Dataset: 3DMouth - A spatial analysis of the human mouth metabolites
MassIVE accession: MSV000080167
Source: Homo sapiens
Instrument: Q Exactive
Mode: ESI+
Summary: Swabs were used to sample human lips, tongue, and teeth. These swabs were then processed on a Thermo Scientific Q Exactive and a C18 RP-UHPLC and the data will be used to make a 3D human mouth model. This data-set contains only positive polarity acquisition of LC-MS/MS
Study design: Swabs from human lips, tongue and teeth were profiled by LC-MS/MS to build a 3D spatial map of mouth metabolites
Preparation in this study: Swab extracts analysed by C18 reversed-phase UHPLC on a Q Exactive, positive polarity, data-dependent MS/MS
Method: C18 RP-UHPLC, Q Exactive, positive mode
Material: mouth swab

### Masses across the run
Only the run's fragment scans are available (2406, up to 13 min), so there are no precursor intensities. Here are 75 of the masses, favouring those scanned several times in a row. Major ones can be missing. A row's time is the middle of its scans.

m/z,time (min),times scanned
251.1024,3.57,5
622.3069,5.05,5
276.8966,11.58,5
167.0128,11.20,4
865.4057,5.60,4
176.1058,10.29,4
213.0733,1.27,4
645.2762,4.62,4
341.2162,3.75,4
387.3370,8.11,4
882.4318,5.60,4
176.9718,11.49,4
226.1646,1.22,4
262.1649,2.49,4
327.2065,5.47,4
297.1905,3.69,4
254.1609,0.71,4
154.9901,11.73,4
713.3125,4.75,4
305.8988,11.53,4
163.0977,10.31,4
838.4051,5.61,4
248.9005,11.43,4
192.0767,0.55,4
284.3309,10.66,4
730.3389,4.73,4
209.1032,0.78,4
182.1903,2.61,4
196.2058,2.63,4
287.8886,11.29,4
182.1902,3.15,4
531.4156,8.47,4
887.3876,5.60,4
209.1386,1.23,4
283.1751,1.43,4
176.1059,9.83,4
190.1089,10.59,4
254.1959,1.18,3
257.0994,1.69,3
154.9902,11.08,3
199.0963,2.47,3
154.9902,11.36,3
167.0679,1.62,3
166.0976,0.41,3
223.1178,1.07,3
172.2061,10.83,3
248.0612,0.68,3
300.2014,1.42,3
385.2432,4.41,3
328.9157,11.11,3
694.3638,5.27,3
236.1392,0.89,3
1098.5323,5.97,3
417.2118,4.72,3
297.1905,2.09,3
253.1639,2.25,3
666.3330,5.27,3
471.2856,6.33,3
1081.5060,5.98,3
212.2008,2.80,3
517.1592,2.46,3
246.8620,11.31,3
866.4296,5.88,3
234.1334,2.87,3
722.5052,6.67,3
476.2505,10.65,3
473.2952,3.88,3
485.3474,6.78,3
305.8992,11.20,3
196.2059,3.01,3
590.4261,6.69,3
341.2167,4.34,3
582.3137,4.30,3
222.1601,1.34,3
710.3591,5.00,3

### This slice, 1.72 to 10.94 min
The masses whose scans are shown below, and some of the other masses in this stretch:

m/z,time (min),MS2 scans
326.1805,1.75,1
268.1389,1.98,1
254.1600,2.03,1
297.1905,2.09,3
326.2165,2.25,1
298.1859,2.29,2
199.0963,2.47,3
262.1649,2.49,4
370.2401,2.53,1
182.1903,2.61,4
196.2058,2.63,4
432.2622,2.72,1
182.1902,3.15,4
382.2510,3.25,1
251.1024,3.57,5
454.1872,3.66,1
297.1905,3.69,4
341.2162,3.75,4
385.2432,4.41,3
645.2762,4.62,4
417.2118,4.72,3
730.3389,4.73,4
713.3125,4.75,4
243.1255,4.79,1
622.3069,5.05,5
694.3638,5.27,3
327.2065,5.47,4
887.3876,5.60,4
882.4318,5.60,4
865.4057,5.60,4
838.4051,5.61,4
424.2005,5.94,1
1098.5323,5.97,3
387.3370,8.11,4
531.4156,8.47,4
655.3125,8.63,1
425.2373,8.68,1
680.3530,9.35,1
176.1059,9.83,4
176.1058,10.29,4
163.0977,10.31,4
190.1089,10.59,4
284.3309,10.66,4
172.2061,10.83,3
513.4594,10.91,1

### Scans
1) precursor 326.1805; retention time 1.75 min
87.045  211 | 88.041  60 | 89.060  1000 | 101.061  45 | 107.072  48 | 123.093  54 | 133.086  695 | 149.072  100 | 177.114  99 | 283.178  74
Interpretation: Peaks explained: 283.178 C12H27O7+, 177.114 C8H17O4+, 89.060 C4H9O2+, 87.045 C4H7O2+. Ion formula C13H28NO8+; adduct and structure open. (p = 0.95)

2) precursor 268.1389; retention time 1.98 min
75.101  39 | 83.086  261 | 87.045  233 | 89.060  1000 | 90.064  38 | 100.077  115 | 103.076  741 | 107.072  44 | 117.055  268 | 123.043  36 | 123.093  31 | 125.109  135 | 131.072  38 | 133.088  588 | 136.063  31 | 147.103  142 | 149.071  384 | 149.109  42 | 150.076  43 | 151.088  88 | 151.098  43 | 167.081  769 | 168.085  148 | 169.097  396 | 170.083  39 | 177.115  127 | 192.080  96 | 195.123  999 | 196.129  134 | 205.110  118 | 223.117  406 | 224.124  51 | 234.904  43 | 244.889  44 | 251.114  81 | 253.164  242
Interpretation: Peaks explained: 223.117 C9H19O6+, 195.123 C8H19O5+, 103.076 C5H11O2+, 89.060 C4H9O2+. Ion formula C10H22NO7+; adduct and structure open. (p = 1.00) Likely class: Carboxylic acids and derivatives.

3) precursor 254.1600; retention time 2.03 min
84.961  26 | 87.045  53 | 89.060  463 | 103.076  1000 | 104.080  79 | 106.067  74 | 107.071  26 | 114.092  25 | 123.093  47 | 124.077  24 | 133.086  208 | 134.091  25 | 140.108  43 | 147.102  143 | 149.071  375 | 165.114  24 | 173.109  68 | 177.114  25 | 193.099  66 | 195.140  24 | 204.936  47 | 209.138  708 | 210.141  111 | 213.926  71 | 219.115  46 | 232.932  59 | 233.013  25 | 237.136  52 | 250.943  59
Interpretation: Assigned product ions: 209.138 C9H21O5+, 147.102 C7H15O3+, 103.076 C5H11O2+, 89.060 C4H9O2+. Ion formula C10H24NO6+; adduct and structure open. (p = 1.00) Likely class: Carboxylic acids and derivatives.

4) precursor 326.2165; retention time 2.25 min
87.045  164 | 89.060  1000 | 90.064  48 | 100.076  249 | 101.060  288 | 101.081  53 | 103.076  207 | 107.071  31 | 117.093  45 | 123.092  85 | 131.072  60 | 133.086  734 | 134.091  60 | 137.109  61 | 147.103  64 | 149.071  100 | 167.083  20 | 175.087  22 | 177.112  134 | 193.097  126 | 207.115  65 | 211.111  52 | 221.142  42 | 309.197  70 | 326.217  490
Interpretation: Ion formula probably C14H32NO7+. A better scan would help confirm this. (p = 0.82)

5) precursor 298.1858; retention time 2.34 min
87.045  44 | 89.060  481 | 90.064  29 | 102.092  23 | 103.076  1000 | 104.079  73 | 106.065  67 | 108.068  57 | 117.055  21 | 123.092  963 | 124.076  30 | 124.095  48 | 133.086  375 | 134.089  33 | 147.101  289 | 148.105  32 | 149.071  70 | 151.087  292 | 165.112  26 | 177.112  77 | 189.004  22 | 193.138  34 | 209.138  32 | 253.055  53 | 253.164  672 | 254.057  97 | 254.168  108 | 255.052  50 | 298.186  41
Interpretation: Peaks explained: 253.164 C11H25O6+, 147.101 C7H15O3+, 103.076 C5H11O2+, 89.060 C4H9O2+. Ion formula C12H28NO7+; adduct and structure open. (p = 0.97)

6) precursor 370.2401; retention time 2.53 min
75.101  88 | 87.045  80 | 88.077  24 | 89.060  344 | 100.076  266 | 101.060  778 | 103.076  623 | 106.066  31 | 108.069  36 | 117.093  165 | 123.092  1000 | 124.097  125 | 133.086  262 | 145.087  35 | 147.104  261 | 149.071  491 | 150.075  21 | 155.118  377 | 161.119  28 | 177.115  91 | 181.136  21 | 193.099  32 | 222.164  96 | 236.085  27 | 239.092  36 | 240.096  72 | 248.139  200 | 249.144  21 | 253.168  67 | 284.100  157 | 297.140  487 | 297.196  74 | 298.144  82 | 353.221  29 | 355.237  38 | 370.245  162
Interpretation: Ion formula probably C16H36NO8+. A better scan would help confirm this.

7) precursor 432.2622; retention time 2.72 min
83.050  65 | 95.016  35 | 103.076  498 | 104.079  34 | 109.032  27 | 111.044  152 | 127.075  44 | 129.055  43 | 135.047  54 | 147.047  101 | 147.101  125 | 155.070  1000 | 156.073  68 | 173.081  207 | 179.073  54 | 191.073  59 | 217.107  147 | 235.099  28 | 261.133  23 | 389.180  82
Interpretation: Ion formula probably C22H34N5O4+. This ion alone may not settle the call. (p = 0.61)

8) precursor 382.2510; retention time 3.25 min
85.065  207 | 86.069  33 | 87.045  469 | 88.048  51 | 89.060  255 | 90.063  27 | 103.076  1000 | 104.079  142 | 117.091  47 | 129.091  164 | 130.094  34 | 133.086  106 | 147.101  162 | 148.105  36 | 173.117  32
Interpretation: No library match. No formula scored well. Fragments with one fitting formula: 89.060 C4H9O2+, 87.045 C4H7O2+.

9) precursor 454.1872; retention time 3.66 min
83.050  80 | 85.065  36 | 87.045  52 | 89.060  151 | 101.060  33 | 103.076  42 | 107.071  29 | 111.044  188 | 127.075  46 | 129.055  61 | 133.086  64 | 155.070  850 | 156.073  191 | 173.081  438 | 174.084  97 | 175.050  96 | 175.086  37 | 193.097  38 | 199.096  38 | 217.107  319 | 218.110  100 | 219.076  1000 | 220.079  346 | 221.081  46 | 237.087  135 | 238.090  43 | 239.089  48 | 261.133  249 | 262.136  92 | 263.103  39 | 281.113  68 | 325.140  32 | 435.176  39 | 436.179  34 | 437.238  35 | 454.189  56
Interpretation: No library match. No formula scored well. Fragments with one fitting formula: 89.060 C4H9O2+, 87.045 C4H7O2+.

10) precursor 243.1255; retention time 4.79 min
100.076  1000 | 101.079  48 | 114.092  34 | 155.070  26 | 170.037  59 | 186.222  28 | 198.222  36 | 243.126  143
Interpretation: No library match. Formula candidates: C13H15N4O+ 0.36.

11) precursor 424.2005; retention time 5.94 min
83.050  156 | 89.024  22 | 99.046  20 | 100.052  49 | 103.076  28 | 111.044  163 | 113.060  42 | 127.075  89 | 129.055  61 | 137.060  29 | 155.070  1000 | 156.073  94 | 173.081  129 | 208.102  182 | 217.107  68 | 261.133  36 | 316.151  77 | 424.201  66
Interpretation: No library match. No formula scored well.

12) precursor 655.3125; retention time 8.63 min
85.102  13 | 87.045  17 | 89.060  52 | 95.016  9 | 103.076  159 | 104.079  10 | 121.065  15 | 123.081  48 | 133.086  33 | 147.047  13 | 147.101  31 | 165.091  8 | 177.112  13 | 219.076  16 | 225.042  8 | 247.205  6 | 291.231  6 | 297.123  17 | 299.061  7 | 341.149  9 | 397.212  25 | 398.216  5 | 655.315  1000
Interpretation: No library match. No formula scored well. Fragments with one fitting formula: 89.060 C4H9O2+, 87.045 C4H7O2+, 85.102 C6H13+.

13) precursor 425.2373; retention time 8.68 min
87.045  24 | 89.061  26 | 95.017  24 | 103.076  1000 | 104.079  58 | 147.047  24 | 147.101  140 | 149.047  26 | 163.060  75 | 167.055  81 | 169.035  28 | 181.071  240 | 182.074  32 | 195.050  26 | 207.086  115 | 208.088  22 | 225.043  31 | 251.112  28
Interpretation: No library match. Formula candidates: C19H37O10+ 0.43.

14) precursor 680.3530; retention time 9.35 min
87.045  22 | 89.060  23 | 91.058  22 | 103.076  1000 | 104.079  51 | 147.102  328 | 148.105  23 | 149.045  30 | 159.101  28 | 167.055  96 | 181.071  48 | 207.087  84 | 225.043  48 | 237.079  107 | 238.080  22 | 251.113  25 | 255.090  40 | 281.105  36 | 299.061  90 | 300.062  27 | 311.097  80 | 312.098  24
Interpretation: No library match. Formula candidates: C31H54NO15+ 0.09.

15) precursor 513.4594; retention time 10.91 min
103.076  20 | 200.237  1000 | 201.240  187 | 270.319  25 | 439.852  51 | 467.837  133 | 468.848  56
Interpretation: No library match. Formula candidates: C30H61N2O4+ 0.14.

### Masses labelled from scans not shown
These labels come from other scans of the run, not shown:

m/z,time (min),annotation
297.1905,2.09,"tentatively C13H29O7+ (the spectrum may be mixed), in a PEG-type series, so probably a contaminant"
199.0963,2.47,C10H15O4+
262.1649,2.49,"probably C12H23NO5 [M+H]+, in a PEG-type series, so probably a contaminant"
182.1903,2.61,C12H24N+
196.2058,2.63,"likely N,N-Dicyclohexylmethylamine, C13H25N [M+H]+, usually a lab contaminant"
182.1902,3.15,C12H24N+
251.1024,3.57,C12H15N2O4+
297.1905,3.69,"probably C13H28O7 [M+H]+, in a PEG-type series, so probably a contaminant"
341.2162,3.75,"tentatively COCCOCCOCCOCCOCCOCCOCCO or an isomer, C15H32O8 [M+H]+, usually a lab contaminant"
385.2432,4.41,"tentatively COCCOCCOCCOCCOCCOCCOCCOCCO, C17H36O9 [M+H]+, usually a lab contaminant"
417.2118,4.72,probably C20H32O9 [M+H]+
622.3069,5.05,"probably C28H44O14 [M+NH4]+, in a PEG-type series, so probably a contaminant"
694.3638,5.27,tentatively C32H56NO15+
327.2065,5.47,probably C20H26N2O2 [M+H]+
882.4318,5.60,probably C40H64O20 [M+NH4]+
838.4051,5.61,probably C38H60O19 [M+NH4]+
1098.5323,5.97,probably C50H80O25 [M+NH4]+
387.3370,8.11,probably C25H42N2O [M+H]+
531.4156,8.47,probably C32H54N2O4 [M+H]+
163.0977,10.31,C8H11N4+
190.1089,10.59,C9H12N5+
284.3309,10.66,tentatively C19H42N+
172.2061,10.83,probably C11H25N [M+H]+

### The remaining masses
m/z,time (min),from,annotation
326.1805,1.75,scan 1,C13H28NO8+
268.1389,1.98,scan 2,C10H22NO7+
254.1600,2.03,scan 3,"C10H24NO6+, in a PEG-type series, so probably a contaminant"
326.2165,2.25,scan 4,tentatively C14H32NO7+
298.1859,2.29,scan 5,"C12H28NO7+, in a PEG-type series, so probably a contaminant"
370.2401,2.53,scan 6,tentatively C16H36NO8+
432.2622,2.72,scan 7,tentatively C22H34N5O4+
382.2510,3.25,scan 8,not assigned
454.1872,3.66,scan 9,not assigned
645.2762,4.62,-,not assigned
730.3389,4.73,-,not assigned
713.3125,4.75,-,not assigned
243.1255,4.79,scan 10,not assigned
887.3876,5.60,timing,probably [M+Na]+ of the molecule that gives 882.4318 (C40H64O20)
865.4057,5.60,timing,probably [M+H]+ of the molecule that gives 882.4318 (C40H64O20)
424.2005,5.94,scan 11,not assigned
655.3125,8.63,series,"probably a PEG-type polymer or detergent, one of a series with steps of C2H4O"
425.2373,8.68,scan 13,not assigned
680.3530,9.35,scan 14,not assigned
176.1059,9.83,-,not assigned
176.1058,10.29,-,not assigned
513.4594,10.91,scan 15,not assigned

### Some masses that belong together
- At 5.60 min, 3 masses probably come from one molecule, C40H64O20: 882.4318 [M+NH4]+, 865.4057 [M+H]+ and 887.3876 [M+Na]+.